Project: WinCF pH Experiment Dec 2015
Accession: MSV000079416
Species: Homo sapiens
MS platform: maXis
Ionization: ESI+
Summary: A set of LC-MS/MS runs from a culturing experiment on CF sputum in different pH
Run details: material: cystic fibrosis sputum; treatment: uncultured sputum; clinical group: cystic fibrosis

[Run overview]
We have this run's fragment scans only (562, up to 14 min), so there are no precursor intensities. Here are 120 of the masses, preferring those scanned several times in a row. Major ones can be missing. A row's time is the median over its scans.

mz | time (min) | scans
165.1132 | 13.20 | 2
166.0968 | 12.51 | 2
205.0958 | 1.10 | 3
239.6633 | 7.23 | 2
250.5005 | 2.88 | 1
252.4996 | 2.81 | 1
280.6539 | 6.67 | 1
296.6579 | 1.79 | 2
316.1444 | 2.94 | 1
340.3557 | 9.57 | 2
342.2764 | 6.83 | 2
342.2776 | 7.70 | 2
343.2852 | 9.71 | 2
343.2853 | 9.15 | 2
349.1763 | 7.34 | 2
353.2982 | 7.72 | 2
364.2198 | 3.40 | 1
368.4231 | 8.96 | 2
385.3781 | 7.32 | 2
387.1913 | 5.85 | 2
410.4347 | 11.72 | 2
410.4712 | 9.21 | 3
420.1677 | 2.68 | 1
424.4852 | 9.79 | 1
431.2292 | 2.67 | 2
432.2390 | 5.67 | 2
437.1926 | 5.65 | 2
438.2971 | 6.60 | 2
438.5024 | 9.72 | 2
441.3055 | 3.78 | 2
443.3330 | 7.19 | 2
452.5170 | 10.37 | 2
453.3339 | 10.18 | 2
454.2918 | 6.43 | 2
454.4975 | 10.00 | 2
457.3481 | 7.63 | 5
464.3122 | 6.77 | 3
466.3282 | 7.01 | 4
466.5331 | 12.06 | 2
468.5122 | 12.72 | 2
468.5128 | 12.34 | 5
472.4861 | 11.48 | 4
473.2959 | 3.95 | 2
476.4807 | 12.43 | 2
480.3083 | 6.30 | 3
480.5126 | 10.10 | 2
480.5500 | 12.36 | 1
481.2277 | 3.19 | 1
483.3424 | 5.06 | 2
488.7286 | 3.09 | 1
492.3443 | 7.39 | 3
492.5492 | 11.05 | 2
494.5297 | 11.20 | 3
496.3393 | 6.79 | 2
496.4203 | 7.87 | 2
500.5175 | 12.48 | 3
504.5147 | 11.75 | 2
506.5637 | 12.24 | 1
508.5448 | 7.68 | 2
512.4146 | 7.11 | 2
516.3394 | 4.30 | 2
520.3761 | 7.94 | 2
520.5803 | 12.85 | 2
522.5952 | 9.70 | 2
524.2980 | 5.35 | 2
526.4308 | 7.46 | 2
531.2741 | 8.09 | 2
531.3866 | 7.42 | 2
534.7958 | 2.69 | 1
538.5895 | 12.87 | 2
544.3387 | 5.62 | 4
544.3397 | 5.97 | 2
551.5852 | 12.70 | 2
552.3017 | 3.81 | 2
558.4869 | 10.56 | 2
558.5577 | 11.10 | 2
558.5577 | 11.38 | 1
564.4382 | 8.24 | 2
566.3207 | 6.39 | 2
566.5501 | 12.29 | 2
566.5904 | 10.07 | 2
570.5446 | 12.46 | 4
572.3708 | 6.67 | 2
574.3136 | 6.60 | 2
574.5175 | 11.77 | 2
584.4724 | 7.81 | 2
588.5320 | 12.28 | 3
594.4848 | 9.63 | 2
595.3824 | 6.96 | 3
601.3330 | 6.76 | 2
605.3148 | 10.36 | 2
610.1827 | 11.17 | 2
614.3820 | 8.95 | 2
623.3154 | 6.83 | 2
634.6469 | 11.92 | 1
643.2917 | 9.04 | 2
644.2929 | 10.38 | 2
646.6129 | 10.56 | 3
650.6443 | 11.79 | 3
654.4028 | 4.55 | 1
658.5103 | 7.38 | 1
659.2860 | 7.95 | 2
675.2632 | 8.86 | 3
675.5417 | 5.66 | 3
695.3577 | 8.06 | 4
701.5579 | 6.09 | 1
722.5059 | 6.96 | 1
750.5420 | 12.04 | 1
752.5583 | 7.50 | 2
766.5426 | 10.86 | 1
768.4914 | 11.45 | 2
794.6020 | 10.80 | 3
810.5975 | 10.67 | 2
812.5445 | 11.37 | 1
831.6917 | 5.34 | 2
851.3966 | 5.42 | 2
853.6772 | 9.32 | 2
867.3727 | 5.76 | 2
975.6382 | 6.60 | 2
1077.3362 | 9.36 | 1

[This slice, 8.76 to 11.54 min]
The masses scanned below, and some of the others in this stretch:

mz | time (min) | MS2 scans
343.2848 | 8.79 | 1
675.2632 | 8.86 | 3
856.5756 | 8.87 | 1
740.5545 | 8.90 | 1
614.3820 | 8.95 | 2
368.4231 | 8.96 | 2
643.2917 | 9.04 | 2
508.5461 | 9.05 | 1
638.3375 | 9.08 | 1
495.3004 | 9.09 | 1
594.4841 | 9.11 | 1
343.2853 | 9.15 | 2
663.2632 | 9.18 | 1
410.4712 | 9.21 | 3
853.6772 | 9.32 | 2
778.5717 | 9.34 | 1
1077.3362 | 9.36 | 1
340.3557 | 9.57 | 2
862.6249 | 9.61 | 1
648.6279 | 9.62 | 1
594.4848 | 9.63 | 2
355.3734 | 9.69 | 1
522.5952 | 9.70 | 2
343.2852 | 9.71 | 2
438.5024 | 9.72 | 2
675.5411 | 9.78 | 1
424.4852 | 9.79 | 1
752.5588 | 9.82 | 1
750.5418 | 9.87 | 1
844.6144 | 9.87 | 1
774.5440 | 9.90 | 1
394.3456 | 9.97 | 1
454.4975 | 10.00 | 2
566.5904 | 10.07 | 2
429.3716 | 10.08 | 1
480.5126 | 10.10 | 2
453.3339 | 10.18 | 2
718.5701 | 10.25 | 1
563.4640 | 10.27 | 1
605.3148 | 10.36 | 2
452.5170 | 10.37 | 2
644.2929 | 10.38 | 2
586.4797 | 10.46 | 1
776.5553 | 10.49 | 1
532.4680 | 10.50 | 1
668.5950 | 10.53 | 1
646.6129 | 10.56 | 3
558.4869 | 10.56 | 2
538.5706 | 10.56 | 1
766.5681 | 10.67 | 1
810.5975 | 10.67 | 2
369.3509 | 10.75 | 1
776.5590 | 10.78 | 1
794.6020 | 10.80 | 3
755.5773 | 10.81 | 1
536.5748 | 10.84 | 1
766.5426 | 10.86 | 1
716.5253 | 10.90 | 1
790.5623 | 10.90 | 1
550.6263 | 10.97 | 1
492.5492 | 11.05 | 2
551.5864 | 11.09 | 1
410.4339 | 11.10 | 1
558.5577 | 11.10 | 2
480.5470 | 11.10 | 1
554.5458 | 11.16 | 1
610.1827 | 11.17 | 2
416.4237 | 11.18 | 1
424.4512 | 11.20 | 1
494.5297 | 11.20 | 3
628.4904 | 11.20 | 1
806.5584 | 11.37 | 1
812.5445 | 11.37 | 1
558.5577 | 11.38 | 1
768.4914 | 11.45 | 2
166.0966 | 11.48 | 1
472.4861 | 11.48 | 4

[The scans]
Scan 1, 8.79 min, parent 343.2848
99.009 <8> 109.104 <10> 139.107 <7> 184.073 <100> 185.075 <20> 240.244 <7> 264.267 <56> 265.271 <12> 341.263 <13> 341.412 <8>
Not annotated.

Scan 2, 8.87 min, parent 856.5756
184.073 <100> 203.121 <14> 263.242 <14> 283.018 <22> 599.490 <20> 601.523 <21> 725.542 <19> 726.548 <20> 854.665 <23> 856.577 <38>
Lipid: PC 42:9 (C50H82NO8P, [M+H]+).

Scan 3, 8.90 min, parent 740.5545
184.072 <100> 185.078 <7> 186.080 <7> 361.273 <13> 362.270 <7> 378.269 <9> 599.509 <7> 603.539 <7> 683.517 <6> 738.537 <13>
Probably PC O-34:4, C42H78NO7P, as [M+H]+.
Peak assignments:
m/z 361.273 C23H37O3+

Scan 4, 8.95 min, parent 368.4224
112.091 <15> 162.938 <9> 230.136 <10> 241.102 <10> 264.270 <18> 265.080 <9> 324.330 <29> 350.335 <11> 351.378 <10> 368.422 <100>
Best ion formula, uncertain: C25H54N+. A better scan would help confirm this.

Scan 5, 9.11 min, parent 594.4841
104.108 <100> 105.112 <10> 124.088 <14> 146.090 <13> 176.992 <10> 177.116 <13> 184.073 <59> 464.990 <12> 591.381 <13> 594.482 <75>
Best ion formula, uncertain: C32H69NO6P+.

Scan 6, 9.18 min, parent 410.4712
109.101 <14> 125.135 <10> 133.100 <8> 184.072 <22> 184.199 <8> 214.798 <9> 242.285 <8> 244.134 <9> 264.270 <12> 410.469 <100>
Fragments with one fitting formula: 133.100 C10H13+, 109.101 C8H13+.

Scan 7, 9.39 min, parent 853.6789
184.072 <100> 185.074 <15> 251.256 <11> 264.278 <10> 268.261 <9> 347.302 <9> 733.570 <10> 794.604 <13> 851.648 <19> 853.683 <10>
Best ion formula, uncertain: C49H94N2O7P+.
Peak assignments:
m/z 268.261 C17H34NO+
m/z 794.604 C46H85NO7P+ (C3H9N lost)
m/z 853.683 C49H94N2O7P+ precursor

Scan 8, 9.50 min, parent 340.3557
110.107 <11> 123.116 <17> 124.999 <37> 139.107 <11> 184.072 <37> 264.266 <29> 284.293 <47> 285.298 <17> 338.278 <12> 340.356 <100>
Mass differences fit C4H8 to 284.293. Fragments with one fitting formula: 123.116 C9H15+.

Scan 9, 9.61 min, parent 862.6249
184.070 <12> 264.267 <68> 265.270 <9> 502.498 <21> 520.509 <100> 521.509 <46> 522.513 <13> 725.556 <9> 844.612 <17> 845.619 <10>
C46H87NO13, [M+H]+: Hex2Cer 18:1;O2/16:0 or an isomer (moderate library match).
Peak assignments:
m/z 264.267 C18H34N+
m/z 502.498 C34H64NO+
m/z 520.509 C34H66NO2+
m/z 844.612 C46H86NO12+ (H2O lost)
m/z 845.619 C46H87NO12+•

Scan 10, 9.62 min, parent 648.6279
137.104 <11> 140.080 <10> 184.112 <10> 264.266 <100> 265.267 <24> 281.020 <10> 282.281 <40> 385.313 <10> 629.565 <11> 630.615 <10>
Probably Cer 42:2;O2, C42H81NO3, as [M+H]+.

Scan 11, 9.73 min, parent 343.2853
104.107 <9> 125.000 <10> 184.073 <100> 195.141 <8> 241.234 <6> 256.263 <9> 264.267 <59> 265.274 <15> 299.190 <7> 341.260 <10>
Fragments with one fitting formula: 104.107 C5H14NO+.

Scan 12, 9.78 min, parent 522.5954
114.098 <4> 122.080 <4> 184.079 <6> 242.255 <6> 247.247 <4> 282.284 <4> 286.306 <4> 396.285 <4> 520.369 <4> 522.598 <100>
Best ion formula, uncertain: C36H76N+.

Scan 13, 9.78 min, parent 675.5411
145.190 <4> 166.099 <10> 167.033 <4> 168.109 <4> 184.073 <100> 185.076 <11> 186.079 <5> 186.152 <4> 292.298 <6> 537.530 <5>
Fragments are those of a sphingomyelin. Mass fits SM 32:1;O2, C37H75N2O6P, as [M+H]+.
Peak assignments:
m/z 292.298 C20H38N+
m/z 537.530 C34H69N2O2+

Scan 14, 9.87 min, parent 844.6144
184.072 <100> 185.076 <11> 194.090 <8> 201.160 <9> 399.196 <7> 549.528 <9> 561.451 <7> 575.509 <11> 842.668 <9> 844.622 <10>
ether phosphatidylcholine; PC O-42:8; C50H86NO7P; [M+H]+.
Peak assignments:
m/z 399.196 C27H27O3+
m/z 844.622 C50H87NO7P+ precursor

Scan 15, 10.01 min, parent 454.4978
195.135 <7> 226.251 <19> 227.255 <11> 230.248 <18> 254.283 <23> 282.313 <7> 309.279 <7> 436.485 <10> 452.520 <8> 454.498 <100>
Composition C30H64NO+; not identified further. A better scan would help confirm this.

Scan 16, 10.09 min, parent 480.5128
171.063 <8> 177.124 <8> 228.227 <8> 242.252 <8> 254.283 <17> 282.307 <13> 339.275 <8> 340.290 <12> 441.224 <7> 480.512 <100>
Best ion formula, uncertain: C32H66NO+. A better scan would help confirm this.

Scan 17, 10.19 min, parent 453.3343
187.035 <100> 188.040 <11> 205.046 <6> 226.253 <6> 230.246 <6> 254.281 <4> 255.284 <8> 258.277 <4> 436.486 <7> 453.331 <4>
Best ion formula, uncertain: C30H45O3+. A better scan would help confirm this. Much of the strong signal is not assigned to this ion.

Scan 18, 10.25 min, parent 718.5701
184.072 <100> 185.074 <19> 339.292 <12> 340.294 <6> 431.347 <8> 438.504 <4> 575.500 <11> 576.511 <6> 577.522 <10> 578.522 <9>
Level 3: PC O-32:1 | C40H80NO7P | [M+H]+. Sum composition; the individual chains are not resolved.
Peak assignments:
m/z 339.292 C24H37N+•
m/z 575.500 C37H67O4+
m/z 576.511 C33H71NO4P+
m/z 578.522 C33H73NO4P+

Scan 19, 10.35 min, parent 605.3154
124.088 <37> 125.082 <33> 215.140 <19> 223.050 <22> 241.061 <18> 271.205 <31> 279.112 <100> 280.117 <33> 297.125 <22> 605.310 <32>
[M+H]+ of C33H50O6P2, probably Bis (2,4-di-tert-butylphenyl) pentaerythritol diphosphite, CC(C)(C)c1ccc(OP2OCC3(CO2)COP(Oc2ccc(C(C)(C)C)cc2C(C)(C)C)OC3)c(C(C)(C)C)c1.

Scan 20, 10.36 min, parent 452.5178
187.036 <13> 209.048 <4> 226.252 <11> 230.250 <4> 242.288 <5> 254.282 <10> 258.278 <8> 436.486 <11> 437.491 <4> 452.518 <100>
Best ion formula, uncertain: C31H66N+. A better scan would help confirm this.

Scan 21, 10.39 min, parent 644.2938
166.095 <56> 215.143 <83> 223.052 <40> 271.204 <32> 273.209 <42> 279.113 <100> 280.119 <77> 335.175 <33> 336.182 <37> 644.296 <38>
Unknown.

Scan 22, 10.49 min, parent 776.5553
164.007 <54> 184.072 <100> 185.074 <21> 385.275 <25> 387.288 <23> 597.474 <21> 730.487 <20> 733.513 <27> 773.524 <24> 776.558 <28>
Best ion formula, uncertain: C45H79NO7P+.
Peak assignments:
m/z 387.288 C25H39O3+
m/z 730.487 C43H71O7P+•
m/z 733.513 C43H74O7P+ (C2H5N lost)
m/z 776.558 C45H79NO7P+ precursor

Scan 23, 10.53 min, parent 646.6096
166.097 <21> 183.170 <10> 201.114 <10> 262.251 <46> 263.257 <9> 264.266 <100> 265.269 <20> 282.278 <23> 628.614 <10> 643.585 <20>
Fragments are those of a ceramide. Mass fits Cer 42:3;O2, C42H79NO3, as [M+H]+.
Peak assignments:
m/z 262.251 C18H32N+
m/z 264.266 C18H34N+
m/z 282.278 C18H36NO+

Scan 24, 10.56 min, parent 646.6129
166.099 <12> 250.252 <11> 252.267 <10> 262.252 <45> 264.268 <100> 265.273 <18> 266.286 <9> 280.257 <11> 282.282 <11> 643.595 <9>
Best ion formula, uncertain: C42H80NO3+.
Peak assignments:
m/z 166.099 C10H14O2+•
m/z 250.252 C17H32N+
m/z 252.267 C17H34N+
m/z 262.252 C18H32N+
m/z 264.268 C18H34N+

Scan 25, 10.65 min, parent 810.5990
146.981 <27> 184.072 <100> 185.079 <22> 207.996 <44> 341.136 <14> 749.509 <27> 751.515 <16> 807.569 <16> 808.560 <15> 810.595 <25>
Probably PC 38:4, C46H84NO8P, as [M+H]+.

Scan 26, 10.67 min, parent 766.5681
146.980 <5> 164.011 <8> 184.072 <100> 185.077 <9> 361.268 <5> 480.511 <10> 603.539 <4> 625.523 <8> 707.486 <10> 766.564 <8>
Composition C44H81NO7P+; not identified further.
Peak assignments:
m/z 164.011 C4H7NO4P+
m/z 480.511 C32H66NO+
m/z 766.564 C44H81NO7P+ precursor

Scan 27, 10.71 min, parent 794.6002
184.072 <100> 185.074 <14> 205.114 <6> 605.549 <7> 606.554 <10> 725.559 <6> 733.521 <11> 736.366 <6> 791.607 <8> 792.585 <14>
Level 3: PC O-38:5 | C46H84NO7P | [M+H]+.
Peak assignments:
m/z 605.549 C39H73O4+
m/z 606.554 C35H77NO4P+

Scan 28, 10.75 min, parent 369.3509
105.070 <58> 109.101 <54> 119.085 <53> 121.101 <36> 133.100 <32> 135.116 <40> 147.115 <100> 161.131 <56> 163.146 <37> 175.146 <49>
Composition C27H45+; not identified further.
Peak assignments:
m/z 105.070 C8H9+
m/z 109.101 C8H13+
m/z 119.085 C9H11+
m/z 121.101 C9H13+
m/z 133.100 C10H13+
m/z 135.116 C10H15+
m/z 147.115 C11H15+
m/z 161.131 C12H17+

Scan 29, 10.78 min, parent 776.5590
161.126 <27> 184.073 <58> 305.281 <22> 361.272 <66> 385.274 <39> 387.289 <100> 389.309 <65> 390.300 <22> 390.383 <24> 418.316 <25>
Not annotated.

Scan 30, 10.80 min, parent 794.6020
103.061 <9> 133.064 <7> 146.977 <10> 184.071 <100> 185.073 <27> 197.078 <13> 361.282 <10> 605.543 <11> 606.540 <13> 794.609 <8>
Probably PC O-38:5, C46H84NO7P, as [M+H]+.
Peak assignments:
m/z 133.064 C9H9O+
m/z 606.540 C38H72NO4+
m/z 794.609 C46H85NO7P+ precursor

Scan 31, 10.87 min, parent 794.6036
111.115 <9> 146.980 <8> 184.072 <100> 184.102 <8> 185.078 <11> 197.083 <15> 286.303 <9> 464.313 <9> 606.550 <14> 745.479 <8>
Probably PC O-38:5, C46H84NO7P, as [M+H]+.
Peak assignments:
m/z 197.083 C13H11NO+•
m/z 464.313 C23H47NO6P+

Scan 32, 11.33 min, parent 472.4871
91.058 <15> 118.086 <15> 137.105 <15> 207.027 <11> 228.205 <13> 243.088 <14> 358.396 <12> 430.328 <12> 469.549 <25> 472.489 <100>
Fragments with one fitting formula: 118.086 C5H12NO2+.

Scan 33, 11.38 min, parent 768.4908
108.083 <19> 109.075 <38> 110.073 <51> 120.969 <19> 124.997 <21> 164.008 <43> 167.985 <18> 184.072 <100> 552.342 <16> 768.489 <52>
Best ion formula, uncertain: C43H72NNaO7P+. Another ion of the same compound would help confirm this.
Peak assignments:
m/z 164.008 C2H8NNaO4P+
m/z 768.489 C43H72NNaO7P+ precursor

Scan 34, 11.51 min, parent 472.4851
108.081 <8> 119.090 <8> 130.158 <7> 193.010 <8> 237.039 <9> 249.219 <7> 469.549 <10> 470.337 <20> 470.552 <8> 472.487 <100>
Fragments with one fitting formula: 130.158 C8H20N+, 108.081 C7H10N+.

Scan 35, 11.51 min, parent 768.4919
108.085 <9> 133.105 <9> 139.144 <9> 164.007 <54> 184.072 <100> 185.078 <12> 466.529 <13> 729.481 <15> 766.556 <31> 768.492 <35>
A weak lead: PE 40:9, C45H72NO8P, [M+H-H2O]+.
Peak assignments:
m/z 729.481 C43H70O7P+ (C2HN lost)
m/z 768.492 C45H71NO7P+ precursor

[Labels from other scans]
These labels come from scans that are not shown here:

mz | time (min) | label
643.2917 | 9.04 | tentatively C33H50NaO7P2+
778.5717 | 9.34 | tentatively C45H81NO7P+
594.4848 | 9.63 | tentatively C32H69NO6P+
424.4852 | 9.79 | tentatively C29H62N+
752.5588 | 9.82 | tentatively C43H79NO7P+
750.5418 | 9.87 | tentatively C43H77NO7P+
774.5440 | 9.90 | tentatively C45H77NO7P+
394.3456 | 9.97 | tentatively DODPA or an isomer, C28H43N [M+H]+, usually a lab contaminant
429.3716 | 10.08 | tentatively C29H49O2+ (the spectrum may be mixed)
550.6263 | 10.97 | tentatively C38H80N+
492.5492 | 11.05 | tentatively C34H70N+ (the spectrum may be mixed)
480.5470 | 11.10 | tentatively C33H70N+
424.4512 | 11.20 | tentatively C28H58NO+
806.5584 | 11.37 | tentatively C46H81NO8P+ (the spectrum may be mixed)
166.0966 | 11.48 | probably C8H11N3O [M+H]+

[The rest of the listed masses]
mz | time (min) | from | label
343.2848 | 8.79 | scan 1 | not assigned
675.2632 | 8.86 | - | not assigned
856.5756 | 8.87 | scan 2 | PC 42:9, C50H82NO8P [M+H]+
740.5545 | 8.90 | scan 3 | likely PC O-34:4, C42H78NO7P [M+H]+
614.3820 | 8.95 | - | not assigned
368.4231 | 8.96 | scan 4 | tentatively C25H54N+
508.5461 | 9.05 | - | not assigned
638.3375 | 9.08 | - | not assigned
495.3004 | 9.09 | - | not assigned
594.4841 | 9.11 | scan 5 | tentatively C32H69NO6P+
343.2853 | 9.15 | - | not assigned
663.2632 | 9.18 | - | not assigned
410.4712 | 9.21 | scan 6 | not assigned
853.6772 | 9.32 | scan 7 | tentatively C49H94N2O7P+
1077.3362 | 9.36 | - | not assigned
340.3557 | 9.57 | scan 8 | not assigned
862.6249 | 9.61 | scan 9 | tentatively Hex2Cer 18:1;O2/16:0 or an isomer, C46H87NO13 [M+H]+
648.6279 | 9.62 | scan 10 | likely Cer 42:2;O2, C42H81NO3 [M+H]+
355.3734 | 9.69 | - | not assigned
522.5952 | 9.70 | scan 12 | tentatively C36H76N+
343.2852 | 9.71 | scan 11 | not assigned
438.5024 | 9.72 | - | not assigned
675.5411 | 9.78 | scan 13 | SM 32:1;O2, C37H75N2O6P [M+H]+
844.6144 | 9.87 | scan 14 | PC O-42:8, C50H86NO7P [M+H]+
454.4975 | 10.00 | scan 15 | probably C30H64NO+
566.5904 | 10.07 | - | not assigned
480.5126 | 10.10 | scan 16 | tentatively C32H66NO+
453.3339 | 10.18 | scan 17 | tentatively C30H45O3+ (the spectrum may be mixed)
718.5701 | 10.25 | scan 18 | PC O-32:1, C40H80NO7P [M+H]+
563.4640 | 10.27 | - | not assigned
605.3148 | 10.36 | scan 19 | likely Bis (2,4-di-tert-butylphenyl) pentaerythritol diphosphite, C33H50O6P2 [M+H]+, usually a lab contaminant
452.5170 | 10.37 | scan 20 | tentatively C31H66N+
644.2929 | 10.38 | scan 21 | not assigned
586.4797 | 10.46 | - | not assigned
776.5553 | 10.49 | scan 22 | tentatively C45H79NO7P+
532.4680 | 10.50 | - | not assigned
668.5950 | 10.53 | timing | probably [M+Na]+ of the molecule that gives 646.6129 (Cer 42:3;O2)
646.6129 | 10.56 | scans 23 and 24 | Cer 42:3;O2, C42H79NO3 [M+H]+
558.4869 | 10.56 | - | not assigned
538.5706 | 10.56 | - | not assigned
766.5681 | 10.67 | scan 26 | C44H81NO7P+
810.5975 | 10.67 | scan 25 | likely PC 38:4, C46H84NO8P [M+H]+
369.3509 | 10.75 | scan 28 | C27H45+
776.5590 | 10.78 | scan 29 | not assigned
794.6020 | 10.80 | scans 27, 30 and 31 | PC O-38:5, C46H84NO7P [M+H]+
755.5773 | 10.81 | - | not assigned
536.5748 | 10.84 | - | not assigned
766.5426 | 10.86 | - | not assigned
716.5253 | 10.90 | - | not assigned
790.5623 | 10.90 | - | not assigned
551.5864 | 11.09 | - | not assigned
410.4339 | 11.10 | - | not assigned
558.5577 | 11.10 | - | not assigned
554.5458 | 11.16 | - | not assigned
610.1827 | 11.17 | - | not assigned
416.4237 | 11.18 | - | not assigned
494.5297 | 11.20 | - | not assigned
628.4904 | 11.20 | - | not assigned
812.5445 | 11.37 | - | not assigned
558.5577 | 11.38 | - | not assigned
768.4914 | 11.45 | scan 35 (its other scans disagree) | tentatively PE 40:9, C45H72NO8P [M+H-H2O]+
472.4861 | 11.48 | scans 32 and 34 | not assigned

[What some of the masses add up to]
- At 10.56 min, 2 masses probably come from one molecule, Cer 42:3;O2 (C42H79NO3): 646.6129 [M+H]+ and 668.5950 [M+Na]+.